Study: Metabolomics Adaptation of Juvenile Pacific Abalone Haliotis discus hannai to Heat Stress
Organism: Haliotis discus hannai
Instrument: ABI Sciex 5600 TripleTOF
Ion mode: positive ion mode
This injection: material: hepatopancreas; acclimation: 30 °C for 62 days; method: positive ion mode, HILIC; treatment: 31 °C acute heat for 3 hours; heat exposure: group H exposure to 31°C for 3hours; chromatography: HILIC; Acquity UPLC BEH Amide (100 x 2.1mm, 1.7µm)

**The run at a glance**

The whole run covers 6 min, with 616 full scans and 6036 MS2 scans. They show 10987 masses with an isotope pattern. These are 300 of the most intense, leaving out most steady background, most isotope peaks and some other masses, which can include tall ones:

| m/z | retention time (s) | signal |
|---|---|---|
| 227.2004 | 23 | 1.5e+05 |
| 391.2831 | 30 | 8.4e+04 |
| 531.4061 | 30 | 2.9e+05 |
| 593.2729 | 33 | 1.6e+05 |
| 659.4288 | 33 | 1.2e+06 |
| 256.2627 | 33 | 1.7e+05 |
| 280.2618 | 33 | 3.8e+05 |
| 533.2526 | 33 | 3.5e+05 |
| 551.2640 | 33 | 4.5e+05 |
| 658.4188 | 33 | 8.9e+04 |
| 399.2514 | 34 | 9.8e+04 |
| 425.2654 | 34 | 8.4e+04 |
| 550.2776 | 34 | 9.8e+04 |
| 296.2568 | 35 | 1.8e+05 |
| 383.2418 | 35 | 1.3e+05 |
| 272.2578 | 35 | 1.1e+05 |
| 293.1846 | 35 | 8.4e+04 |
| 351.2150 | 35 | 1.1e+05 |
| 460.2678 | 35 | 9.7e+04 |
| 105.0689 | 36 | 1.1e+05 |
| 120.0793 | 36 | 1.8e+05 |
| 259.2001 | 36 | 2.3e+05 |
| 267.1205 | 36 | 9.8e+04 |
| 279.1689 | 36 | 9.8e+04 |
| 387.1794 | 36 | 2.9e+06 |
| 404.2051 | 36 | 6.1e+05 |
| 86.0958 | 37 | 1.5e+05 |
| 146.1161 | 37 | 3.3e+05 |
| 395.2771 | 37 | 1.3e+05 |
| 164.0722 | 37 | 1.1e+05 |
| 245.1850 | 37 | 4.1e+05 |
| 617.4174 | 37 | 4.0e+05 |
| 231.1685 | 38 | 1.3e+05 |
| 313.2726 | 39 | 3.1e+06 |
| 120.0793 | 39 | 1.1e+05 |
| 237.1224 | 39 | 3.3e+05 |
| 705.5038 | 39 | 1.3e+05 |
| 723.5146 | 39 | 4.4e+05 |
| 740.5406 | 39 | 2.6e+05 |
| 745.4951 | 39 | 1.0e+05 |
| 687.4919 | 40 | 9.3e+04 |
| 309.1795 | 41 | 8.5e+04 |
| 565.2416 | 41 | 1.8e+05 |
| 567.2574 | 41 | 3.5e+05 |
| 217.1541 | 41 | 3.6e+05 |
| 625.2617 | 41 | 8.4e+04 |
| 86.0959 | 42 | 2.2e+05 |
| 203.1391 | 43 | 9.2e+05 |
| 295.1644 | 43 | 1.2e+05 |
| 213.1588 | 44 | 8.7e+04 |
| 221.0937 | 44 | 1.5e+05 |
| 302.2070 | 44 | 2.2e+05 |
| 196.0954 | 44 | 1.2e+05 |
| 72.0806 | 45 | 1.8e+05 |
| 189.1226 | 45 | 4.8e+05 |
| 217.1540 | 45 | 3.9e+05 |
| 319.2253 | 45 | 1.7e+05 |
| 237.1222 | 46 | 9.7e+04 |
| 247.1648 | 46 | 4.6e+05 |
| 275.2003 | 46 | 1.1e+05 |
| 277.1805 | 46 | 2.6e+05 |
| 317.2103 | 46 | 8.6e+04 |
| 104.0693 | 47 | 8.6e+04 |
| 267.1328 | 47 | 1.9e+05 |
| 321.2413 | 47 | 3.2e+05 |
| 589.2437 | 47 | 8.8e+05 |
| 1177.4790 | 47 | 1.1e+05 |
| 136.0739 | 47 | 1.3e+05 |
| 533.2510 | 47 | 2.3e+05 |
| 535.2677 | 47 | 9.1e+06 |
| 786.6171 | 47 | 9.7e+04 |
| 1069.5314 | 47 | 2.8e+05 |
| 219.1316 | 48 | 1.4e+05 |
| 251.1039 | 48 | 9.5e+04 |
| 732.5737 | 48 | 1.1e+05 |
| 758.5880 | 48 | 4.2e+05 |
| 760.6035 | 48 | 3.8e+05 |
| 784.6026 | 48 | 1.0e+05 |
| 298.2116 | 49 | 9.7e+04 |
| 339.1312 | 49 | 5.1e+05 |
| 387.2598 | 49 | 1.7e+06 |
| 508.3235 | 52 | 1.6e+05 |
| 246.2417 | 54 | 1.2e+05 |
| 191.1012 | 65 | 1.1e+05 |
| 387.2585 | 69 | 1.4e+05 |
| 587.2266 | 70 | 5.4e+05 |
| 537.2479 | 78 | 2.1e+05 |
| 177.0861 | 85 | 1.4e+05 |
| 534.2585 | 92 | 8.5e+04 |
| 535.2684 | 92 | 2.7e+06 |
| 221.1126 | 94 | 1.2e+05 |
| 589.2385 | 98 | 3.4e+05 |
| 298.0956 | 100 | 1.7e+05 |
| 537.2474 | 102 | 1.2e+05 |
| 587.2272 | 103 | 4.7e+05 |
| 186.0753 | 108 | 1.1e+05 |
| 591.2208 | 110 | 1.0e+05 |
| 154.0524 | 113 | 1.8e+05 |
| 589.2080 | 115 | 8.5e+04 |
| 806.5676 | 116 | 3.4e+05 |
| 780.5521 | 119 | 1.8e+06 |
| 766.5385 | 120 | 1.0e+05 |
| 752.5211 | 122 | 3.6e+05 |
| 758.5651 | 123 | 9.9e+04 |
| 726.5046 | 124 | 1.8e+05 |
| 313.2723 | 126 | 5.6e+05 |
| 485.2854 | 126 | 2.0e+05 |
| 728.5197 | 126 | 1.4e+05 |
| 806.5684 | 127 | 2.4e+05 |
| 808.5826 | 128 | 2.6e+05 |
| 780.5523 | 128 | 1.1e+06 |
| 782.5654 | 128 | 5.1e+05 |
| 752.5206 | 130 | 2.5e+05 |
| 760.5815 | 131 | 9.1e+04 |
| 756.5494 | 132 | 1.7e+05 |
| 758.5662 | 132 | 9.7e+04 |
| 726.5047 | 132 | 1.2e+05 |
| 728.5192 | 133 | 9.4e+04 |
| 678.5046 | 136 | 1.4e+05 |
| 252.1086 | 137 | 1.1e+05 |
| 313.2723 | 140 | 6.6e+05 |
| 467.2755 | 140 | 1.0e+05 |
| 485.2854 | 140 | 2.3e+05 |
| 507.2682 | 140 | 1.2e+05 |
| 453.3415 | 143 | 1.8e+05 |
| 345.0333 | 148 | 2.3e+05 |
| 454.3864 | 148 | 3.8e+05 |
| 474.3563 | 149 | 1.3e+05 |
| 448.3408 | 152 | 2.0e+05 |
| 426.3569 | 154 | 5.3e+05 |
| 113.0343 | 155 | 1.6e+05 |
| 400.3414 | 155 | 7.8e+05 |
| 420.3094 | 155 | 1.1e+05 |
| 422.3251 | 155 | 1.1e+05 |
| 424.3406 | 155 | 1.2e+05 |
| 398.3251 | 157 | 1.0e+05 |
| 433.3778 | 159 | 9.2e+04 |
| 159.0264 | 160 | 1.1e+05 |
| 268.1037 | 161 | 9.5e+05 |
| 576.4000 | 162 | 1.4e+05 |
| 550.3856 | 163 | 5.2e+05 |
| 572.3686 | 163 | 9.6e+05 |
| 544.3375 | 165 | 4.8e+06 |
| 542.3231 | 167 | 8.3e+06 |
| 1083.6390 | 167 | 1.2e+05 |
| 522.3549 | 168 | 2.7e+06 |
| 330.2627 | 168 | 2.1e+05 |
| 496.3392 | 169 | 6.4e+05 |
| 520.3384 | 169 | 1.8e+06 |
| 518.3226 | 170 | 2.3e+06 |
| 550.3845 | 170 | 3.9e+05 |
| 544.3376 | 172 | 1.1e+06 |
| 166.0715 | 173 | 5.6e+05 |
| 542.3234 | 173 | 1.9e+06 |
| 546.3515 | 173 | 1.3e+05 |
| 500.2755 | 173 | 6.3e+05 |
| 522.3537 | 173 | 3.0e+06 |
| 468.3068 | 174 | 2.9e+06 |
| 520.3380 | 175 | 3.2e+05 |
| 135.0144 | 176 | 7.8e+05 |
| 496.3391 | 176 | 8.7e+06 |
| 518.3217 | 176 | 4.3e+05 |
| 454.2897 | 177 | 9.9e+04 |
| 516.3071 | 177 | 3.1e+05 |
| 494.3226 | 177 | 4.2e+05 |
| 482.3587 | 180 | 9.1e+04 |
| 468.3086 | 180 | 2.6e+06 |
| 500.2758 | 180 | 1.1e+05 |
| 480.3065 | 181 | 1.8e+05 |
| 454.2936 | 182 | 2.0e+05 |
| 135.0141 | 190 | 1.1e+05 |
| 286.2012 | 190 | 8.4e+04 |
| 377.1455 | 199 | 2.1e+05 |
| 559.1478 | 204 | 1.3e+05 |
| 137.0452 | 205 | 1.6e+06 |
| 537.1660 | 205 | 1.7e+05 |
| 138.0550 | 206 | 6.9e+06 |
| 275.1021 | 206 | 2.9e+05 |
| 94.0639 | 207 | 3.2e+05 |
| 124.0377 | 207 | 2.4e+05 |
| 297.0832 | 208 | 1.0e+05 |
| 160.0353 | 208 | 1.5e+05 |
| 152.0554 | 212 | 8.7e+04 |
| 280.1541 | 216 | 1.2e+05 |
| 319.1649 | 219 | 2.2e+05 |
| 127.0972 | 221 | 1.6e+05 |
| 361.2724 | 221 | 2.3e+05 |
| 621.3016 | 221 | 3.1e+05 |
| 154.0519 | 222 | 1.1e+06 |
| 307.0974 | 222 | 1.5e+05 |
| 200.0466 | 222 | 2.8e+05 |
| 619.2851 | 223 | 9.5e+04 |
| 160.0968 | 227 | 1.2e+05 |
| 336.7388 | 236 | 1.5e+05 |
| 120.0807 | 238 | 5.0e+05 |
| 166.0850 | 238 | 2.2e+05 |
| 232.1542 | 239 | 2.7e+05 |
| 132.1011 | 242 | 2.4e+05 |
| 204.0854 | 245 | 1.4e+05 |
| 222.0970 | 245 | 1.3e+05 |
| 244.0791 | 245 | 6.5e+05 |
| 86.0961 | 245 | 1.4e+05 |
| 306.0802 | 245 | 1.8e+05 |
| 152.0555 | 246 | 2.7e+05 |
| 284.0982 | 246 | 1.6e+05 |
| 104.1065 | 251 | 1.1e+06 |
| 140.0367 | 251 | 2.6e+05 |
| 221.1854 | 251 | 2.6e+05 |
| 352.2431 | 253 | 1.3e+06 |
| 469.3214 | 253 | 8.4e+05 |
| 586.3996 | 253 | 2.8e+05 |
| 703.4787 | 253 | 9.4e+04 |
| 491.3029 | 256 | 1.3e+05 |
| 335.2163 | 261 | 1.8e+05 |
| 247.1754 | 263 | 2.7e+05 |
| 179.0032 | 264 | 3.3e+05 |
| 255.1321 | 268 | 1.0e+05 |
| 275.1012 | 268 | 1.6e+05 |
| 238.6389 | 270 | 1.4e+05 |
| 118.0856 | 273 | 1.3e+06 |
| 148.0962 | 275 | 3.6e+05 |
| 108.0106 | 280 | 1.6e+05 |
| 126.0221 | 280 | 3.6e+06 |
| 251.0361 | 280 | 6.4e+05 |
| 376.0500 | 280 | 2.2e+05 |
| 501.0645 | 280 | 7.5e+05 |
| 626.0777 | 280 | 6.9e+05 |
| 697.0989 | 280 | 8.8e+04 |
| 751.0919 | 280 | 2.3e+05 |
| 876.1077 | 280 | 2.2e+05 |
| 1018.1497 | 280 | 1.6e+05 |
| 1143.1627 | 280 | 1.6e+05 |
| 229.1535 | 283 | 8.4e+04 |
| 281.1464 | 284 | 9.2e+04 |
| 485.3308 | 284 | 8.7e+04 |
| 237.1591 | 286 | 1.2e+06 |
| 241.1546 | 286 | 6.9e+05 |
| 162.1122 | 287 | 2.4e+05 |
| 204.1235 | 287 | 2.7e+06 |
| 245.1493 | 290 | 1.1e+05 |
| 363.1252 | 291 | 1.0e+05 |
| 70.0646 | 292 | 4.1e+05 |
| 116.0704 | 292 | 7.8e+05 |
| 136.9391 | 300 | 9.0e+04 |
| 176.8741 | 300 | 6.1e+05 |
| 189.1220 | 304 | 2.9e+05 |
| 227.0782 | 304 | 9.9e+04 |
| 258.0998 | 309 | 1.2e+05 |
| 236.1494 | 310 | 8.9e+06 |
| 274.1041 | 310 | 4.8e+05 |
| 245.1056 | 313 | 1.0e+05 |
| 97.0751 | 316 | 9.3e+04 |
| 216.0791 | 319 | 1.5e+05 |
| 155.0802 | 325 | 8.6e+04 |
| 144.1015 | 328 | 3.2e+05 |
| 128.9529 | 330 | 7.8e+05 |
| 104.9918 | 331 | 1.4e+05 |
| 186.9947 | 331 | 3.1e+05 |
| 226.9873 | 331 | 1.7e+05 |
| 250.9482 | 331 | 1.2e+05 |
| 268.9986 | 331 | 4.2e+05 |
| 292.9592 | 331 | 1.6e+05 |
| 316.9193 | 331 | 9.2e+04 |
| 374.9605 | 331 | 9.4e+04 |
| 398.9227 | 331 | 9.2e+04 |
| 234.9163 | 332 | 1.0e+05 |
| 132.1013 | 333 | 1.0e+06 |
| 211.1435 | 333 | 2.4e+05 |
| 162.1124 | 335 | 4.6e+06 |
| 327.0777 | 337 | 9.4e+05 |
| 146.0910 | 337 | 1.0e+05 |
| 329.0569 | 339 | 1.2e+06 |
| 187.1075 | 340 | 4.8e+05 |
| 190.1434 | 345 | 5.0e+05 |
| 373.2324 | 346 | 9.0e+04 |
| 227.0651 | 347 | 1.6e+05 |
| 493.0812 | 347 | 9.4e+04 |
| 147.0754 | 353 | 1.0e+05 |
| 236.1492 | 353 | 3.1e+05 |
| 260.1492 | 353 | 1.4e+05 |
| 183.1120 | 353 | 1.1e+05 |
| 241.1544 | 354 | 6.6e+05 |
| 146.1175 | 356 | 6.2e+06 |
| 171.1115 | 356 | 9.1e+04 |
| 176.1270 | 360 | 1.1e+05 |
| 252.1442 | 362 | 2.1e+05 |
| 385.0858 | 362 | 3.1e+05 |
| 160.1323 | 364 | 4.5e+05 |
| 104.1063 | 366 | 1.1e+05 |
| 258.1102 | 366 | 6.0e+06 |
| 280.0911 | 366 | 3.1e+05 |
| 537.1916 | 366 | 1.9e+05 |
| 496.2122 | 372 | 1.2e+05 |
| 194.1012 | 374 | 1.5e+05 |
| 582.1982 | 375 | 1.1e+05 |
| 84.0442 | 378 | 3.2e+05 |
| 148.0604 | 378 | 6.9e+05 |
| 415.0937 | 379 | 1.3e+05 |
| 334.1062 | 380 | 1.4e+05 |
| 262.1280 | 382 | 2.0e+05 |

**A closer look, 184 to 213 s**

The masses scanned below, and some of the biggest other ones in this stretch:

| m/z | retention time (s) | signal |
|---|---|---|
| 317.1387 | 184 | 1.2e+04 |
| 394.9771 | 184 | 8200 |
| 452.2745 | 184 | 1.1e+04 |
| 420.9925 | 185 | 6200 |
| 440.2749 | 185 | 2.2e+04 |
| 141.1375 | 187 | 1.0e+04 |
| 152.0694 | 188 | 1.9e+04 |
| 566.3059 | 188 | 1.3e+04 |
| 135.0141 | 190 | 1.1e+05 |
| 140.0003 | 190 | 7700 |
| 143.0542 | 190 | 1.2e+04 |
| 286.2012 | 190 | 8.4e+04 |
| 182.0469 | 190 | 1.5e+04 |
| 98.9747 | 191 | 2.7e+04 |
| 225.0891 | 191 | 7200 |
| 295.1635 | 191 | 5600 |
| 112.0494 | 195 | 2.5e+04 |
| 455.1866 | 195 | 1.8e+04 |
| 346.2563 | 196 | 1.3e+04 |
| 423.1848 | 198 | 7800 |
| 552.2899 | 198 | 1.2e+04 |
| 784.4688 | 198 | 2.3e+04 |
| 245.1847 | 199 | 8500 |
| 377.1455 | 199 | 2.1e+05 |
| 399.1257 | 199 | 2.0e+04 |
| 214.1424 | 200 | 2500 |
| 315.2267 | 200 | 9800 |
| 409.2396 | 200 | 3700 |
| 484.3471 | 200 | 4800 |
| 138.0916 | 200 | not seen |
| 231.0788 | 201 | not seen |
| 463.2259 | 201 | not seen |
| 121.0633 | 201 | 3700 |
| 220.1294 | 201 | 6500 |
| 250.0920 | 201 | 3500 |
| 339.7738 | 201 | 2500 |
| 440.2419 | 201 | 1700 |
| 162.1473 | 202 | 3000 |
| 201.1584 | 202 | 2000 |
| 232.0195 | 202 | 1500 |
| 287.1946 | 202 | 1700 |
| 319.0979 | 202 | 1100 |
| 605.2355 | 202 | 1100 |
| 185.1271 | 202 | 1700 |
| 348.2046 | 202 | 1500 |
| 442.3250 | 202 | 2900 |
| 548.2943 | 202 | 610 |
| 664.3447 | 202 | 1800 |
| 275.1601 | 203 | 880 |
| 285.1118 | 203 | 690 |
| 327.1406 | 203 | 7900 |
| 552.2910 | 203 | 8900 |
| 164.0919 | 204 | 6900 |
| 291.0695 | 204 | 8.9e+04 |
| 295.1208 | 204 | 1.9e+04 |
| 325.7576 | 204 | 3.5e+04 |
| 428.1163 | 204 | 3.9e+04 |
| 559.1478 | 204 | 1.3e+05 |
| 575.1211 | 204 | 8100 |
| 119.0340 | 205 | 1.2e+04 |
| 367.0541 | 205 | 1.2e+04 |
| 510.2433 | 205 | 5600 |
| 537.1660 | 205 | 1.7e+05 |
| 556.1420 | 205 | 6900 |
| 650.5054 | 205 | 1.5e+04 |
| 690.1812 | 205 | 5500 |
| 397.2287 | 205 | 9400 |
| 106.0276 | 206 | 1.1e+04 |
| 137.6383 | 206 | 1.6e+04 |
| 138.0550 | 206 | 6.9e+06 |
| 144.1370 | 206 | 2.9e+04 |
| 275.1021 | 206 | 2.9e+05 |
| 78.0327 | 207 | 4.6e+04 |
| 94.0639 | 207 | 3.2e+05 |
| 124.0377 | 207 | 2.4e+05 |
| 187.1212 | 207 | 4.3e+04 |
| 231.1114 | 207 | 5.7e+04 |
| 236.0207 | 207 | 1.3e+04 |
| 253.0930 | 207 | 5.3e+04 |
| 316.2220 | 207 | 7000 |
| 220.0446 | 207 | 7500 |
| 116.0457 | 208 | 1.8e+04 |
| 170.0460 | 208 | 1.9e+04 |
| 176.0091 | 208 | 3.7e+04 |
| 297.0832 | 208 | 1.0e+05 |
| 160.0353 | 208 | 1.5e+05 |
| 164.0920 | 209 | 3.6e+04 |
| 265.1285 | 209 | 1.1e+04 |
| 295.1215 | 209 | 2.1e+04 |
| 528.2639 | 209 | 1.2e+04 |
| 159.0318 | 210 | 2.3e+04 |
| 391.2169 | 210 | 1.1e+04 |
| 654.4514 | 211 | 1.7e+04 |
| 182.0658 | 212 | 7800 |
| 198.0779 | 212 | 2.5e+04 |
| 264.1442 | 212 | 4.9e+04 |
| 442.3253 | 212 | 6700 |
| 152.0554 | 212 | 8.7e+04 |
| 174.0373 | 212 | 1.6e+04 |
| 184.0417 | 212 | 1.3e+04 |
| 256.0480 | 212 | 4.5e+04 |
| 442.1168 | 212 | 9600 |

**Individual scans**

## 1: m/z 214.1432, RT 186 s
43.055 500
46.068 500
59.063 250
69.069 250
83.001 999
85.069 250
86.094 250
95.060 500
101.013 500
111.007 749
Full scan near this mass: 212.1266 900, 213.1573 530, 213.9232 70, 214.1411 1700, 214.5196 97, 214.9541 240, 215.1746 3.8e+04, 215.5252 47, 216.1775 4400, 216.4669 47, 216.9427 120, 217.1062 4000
Tentative composition C11H20NO3+. Some main peaks are unassigned, so the spectrum may be mixed.

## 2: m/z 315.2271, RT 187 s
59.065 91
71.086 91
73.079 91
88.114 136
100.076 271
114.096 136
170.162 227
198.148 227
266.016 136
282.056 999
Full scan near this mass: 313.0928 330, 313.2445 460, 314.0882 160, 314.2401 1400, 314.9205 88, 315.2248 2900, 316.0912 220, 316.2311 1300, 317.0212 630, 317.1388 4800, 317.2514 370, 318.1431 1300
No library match. Formula: undetermined. Small ions: 88.114 C5H14N+, 71.086 C5H11+.

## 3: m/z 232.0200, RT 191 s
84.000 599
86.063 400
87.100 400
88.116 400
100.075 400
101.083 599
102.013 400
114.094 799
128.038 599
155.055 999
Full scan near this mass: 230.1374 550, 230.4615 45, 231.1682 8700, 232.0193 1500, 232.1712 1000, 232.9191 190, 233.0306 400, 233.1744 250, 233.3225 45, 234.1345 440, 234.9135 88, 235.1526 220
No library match. Formula: undetermined.

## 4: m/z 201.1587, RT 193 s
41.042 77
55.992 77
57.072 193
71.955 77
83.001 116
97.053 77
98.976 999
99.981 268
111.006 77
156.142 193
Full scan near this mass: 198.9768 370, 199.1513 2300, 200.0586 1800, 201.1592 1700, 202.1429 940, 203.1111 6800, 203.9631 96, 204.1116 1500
Tentative composition C10H21N2O2+. This ion alone may not settle the call. Some main peaks are unassigned, so the spectrum may be mixed.

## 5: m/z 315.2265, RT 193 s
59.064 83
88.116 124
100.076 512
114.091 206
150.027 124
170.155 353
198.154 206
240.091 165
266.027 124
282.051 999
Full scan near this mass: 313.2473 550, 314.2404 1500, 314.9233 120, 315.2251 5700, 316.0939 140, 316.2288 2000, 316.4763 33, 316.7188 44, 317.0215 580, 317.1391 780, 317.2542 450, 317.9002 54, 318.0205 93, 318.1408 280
Tentative composition C16H31N2O4+. The call may need more than this one scan. Some main peaks are unassigned, so the spectrum may be mixed.

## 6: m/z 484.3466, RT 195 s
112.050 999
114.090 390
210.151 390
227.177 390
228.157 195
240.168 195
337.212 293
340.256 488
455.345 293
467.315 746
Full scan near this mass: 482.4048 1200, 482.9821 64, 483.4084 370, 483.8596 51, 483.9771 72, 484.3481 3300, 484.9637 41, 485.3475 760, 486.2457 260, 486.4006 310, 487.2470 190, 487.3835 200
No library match. Formula: undetermined. Small ions: 112.050 C4H6N3O+.

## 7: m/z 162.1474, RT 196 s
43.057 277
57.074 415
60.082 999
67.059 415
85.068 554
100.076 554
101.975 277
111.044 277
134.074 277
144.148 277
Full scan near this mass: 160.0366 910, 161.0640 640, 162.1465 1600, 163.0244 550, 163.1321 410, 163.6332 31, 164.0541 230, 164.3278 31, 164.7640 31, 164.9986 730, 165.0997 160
Tentative composition C8H20NO2+. This ion alone may not settle the call. Some main peaks are unassigned, so the spectrum may be mixed.

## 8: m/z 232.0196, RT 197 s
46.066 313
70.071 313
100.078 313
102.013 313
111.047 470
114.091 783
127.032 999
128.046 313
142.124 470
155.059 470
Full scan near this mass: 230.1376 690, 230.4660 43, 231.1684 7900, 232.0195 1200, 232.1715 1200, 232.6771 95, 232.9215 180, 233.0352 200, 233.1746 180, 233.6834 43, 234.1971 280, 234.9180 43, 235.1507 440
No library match. Formula: undetermined.

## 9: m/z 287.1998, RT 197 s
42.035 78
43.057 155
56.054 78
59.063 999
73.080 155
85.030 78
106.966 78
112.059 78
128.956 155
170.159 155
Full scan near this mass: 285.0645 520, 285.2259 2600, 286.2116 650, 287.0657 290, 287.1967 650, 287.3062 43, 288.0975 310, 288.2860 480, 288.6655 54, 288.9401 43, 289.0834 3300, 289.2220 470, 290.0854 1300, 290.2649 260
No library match. Formula: undetermined. Small ions: 85.030 C4H5O2+, 42.035 C2H4N+.

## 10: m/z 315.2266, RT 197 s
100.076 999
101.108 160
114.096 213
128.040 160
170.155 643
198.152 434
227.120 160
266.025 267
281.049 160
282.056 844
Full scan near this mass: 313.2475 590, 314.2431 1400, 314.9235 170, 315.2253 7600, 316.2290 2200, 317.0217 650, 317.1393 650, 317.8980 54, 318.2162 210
Tentative composition C16H31N2O4+. The call may need more than this one scan.
Peak assignments:
  100.076: C5H10NO+
  101.108: C5H13N2+
  170.155: C10H20NO+
  198.152: C11H20NO2+

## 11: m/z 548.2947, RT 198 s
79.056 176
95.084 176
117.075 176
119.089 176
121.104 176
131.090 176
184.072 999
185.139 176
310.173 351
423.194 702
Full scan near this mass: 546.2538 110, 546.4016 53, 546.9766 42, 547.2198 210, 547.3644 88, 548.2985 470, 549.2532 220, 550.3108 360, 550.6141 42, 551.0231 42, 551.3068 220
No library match. Formula: undetermined. Small ions: 121.104 C9H13+, 79.056 C6H7+.

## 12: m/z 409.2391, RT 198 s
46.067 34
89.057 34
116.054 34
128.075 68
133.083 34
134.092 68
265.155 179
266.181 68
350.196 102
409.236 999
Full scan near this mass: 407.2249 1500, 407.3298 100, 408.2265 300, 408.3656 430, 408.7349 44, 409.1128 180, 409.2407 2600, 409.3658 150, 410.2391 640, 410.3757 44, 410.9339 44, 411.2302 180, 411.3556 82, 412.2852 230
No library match. Formula: undetermined.

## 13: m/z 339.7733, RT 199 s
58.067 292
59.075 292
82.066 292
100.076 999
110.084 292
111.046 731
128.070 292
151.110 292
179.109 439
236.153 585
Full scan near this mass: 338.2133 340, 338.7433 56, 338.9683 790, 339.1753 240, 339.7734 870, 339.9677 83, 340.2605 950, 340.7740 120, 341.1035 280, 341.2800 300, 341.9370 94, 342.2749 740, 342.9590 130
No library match. Formula: undetermined. Small ions: 58.067 C3H8N+. The spectrum may be mixed.

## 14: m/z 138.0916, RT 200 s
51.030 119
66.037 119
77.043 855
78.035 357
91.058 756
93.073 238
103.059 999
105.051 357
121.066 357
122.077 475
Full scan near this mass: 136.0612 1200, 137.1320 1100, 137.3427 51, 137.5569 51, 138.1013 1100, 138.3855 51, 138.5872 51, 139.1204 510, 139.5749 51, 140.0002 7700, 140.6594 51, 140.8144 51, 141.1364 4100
C8H12NO+; most likely C8H11NO as [M+H]+. No structure assigned. Some main peaks are unassigned, so the spectrum may be mixed.

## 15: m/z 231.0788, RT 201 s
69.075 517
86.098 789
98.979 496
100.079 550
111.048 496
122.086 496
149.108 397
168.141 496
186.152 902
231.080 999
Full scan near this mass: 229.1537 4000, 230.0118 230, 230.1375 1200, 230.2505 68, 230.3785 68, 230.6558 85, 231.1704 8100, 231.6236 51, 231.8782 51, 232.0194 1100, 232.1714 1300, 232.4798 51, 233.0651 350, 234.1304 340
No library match. Formula: undetermined.

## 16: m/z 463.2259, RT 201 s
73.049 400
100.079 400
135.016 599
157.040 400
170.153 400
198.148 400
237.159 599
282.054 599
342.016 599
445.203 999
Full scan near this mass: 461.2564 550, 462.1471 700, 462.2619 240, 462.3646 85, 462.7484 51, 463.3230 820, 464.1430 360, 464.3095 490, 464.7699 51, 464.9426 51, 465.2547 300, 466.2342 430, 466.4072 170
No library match. Formula: undetermined.

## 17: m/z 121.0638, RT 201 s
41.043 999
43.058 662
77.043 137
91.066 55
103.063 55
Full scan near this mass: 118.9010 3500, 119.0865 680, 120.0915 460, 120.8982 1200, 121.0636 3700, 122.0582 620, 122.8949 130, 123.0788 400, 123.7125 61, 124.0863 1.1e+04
Tentative composition C8H9O+. This ion alone may not settle the call. Some main peaks are unassigned, so the spectrum may be mixed.

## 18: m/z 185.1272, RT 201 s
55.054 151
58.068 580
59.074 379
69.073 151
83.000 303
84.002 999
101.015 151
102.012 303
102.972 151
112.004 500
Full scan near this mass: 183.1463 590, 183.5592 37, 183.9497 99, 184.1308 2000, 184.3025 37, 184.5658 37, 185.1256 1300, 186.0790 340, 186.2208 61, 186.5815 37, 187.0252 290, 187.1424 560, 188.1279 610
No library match. Formula: undetermined. Small ions: 55.054 C4H7+.

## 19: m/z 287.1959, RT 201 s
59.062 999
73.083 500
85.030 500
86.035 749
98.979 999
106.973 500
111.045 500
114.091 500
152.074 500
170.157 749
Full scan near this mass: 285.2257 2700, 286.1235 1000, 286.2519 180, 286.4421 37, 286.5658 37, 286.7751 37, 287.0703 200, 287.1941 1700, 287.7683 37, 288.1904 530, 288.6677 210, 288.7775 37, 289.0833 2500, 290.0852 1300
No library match. Formula candidates: C14H27N2O4+ 0.09. Small ions: 85.030 C4H5O2+, 59.062 C2H7N2+.

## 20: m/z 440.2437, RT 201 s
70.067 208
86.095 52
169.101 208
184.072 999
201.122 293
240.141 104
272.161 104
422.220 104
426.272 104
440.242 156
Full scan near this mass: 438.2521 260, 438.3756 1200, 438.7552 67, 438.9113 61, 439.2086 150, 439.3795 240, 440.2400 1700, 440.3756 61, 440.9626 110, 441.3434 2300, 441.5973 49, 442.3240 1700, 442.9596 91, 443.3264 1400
Tentative composition C19H39NO8P+. The call may need more than this one scan.

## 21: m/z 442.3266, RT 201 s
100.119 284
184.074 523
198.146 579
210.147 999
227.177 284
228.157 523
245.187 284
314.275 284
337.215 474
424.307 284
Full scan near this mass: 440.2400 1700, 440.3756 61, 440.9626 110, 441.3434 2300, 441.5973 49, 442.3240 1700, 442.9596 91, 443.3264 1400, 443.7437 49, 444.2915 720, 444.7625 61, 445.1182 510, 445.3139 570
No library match. Formula: undetermined.

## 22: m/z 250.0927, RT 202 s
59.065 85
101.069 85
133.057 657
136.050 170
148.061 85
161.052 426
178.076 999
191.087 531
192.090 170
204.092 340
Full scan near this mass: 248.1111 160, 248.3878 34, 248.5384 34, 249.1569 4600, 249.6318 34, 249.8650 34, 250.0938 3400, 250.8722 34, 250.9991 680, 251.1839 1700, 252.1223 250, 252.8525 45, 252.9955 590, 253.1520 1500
Tentative composition C10H12N5O3+. Some main peaks are unassigned, so the spectrum may be mixed.

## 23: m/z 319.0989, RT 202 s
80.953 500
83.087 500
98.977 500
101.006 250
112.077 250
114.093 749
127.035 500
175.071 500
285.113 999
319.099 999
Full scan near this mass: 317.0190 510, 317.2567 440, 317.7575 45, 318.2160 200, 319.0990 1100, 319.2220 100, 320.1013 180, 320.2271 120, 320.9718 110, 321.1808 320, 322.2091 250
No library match. Formula: undetermined. Neutral losses: H2S to 285.113. Small ions: 83.087 C6H11+.

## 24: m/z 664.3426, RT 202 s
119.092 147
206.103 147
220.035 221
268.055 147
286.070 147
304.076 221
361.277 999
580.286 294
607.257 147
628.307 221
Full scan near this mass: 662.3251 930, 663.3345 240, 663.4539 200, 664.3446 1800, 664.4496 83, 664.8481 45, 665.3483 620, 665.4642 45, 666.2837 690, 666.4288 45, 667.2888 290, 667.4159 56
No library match. Formula candidates: C33H50N3O11+ 0.15.

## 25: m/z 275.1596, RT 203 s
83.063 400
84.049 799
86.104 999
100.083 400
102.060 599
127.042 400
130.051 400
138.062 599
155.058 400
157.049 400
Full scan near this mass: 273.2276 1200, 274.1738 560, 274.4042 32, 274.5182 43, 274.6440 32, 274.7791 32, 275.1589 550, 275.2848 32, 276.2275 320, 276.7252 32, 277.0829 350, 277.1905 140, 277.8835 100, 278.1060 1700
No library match. Formula: undetermined.

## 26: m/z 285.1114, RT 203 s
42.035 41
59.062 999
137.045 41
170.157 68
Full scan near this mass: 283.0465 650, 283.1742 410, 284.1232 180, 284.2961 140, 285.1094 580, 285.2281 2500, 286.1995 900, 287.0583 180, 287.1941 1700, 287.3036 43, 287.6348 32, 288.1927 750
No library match. Formula: undetermined. Small ions: 59.062 C2H7N2+. The spectrum may be mixed.

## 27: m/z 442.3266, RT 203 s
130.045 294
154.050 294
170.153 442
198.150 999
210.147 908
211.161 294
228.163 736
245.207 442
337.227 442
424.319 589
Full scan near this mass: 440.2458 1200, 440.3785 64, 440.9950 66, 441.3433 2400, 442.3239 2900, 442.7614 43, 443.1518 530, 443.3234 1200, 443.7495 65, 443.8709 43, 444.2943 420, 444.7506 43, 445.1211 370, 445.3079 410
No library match. Formula: undetermined. Neutral losses: H2O to 424.319.

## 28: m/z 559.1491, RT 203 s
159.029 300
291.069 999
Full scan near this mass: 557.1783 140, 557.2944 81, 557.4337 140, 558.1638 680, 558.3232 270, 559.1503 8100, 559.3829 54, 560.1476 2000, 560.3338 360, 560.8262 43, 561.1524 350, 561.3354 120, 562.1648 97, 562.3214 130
Ion formula C20H24N8NaO10+; adduct and structure open. Class: Purine nucleosides.

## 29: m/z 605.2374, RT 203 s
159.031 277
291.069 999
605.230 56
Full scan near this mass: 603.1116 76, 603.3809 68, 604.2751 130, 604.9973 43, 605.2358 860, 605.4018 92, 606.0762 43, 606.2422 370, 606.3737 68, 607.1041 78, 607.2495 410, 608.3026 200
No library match. Formula candidates: C35H33N4O6+ 0.15.

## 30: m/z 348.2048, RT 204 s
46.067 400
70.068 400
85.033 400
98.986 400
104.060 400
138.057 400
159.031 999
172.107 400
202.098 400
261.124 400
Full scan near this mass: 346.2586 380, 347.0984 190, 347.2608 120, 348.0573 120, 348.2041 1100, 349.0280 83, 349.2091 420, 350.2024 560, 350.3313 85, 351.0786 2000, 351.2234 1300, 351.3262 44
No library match. Formula: undetermined.

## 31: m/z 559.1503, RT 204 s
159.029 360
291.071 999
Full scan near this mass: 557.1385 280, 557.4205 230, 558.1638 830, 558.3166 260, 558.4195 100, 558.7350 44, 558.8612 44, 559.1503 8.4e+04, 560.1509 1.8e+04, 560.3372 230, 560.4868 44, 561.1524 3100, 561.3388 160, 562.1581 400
Ion formula C20H24N8NaO10+; adduct and structure open. Class: Purine nucleosides.

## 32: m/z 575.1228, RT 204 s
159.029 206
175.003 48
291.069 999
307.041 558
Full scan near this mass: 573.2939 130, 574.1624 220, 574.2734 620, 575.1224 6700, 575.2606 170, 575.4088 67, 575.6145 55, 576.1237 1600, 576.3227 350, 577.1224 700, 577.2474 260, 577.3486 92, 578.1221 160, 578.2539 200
Elutes with scan 28, and the two masses fit one molecule, C20H24N8O10, as [M+Na]+ there and [M+K]+ here. The ion is then C20H24KN8O10+.

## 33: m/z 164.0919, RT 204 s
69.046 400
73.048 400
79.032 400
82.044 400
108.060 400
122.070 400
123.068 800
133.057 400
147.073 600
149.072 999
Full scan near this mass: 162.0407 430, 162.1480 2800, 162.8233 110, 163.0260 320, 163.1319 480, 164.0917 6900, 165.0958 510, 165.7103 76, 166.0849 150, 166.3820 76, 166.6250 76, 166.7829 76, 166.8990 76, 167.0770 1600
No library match. Formula: undetermined. Small ions: 69.046 C3H5N2+.

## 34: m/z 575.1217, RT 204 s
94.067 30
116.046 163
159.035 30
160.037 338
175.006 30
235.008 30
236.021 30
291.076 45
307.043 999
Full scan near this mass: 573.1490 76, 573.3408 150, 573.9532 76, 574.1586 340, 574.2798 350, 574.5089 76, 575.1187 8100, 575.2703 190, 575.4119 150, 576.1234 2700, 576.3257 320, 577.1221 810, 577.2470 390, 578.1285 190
Appears at about the same time as scan 28, and the two masses fit one molecule, C20H24N8O10, as [M+Na]+ there and [M+K]+ here. The ion is then C20H24KN8O10+.
Peak assignments:
  116.046: C3H6N3O2+

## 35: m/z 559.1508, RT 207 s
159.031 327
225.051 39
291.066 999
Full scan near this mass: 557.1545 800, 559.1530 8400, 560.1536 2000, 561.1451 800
Ion formula C20H24N8NaO10+; adduct and structure open. Class: Purine nucleosides.

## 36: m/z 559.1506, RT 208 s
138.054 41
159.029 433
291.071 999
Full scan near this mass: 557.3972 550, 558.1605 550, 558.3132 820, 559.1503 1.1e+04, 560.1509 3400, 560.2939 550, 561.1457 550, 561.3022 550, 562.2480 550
Ion formula C20H24N8NaO10+; adduct and structure open. Class: Purine nucleosides.

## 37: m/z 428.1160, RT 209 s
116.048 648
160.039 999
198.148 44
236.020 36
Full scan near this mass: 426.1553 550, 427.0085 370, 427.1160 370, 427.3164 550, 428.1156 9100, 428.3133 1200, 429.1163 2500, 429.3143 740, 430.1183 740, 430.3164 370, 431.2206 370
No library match. Formula candidates: C16H23NNaO11+ 0.41.

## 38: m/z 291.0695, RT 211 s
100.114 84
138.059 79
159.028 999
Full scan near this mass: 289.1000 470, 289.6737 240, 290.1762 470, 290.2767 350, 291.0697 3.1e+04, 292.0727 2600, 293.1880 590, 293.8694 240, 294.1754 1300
Comes out with scan 28, which has this ion among its fragments, so it may be a piece broken off in the ion source. From this scan alone: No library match. Formula: undetermined. Neutral losses: C5H8O4 to 159.028. Small ions: 100.114 C6H14N+.

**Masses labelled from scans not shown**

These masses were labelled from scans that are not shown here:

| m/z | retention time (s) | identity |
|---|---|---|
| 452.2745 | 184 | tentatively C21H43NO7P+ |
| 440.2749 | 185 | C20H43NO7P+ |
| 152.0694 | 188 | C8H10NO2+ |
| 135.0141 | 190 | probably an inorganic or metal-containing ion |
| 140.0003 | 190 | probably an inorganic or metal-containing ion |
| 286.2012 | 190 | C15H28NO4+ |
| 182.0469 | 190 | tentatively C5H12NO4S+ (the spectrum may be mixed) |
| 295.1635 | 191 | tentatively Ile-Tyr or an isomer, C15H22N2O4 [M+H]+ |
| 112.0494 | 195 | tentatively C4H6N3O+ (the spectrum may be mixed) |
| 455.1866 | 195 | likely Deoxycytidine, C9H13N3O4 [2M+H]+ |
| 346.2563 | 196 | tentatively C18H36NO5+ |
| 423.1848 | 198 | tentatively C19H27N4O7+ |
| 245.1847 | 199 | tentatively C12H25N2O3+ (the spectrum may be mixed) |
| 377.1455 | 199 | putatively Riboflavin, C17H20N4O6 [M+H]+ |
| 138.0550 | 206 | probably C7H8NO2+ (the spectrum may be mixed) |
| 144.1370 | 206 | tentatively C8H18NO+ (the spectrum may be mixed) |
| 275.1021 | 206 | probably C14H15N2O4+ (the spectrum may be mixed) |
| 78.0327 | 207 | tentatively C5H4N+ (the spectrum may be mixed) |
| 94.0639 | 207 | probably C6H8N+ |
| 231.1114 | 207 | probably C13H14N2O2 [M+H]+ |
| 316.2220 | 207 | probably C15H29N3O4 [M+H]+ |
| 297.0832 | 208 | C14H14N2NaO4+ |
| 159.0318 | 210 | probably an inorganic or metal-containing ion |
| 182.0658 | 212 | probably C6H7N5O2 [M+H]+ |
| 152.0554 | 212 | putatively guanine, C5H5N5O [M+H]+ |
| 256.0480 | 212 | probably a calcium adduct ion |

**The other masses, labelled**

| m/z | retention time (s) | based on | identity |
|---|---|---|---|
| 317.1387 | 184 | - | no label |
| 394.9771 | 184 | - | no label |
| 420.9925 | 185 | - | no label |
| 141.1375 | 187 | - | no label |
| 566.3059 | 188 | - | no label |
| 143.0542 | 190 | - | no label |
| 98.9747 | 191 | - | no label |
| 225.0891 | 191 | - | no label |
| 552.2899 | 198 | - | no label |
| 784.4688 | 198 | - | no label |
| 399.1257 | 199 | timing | probably [M+Na]+ of the molecule that gives 377.1455 (putatively Riboflavin) |
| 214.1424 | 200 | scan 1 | tentatively C11H20NO3+ (the spectrum may be mixed) |
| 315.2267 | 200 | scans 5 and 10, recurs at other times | tentatively C16H31N2O4+ (the spectrum may be mixed) (perhaps background, or a peak's tail) |
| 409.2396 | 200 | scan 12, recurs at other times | no label (perhaps background, or a peak's tail) |
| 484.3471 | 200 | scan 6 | no label |
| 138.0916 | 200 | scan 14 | probably C8H11NO [M+H]+ (the spectrum may be mixed) (not in the survey scan, so doubtful) |
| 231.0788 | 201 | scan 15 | no label |
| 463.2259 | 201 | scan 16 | no label |
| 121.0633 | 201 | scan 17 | tentatively C8H9O+ (the spectrum may be mixed) |
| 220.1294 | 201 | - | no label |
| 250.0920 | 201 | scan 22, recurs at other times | tentatively C10H12N5O3+ (the spectrum may be mixed) (perhaps background, or a peak's tail) |
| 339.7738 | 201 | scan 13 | no label |
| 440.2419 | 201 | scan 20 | tentatively C19H39NO8P+ |
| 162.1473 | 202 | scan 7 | tentatively C8H20NO2+ (the spectrum may be mixed) |
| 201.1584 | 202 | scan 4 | tentatively C10H21N2O2+ (the spectrum may be mixed) |
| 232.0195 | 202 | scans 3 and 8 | no label |
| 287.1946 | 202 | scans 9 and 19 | no label |
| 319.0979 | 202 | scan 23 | no label |
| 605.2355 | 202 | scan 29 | no label |
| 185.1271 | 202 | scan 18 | no label |
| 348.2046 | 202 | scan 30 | no label |
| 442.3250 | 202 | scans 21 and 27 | no label |
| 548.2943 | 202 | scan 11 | no label |
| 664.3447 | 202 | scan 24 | no label |
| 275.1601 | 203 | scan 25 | no label |
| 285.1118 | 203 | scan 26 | no label |
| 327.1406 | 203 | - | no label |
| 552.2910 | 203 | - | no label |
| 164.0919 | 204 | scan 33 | no label |
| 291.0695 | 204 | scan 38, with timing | probably an in-source fragment of the molecule that gives 559.1478 (C20H24N8O10) |
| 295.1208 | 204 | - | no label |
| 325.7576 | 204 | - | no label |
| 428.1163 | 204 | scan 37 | no label |
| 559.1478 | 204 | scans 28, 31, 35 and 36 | C20H24N8NaO10+, which with 537.1660, 575.1211 and 291.0695 fits [M+Na]+ of C20H24N8O10 |
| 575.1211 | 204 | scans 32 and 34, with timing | probably [M+K]+ of the molecule that gives 559.1478 (C20H24N8O10) |
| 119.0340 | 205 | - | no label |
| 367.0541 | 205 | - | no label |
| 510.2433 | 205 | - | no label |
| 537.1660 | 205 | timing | probably [M+H]+ of the molecule that gives 559.1478 (C20H24N8O10) |
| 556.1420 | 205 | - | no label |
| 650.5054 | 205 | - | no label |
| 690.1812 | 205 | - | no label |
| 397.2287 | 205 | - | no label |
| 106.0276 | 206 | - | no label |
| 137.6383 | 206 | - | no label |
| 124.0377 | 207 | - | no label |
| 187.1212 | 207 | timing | probably [2M+H]+ of the molecule that gives 94.0639 (C6H7N) |
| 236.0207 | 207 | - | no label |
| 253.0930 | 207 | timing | probably [M+Na]+ of the molecule that gives 231.1114 (C13H14N2O2) |
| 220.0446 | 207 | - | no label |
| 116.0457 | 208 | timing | probably [M+Na]+ of the molecule that gives 94.0639 (C6H7N) |
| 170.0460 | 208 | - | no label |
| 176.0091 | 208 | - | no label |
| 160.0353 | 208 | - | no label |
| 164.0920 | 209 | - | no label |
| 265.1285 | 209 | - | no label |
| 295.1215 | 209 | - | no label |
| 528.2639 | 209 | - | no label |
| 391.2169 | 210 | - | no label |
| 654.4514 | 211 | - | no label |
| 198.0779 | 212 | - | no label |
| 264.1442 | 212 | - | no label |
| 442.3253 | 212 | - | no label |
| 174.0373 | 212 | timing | probably [M+Na]+ of the molecule that gives 152.0554 (putatively guanine) |
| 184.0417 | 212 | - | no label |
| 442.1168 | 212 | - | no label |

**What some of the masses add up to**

- At 199 s, 2 masses probably come from one molecule, putatively Riboflavin (C17H20N4O6): 377.1455 [M+H]+ and 399.1257 [M+Na]+.
- At 204 s, 4 masses probably come from one molecule, C20H24N8O10: 559.1478 [M+Na]+, 537.1660 [M+H]+, 575.1211 [M+K]+ and 291.0695 fragment.
- At 207 s, 2 masses probably come from one molecule, C13H14N2O2: 231.1114 [M+H]+ and 253.0930 [M+Na]+.
- At 207 s, 3 masses probably come from one molecule, C6H7N: 94.0639 [M+H]+, 116.0457 [M+Na]+ and 187.1212 [2M+H]+.
- At 212 s, 2 masses probably come from one molecule, putatively guanine (C5H5N5O): 152.0554 [M+H]+ and 174.0373 [M+Na]+.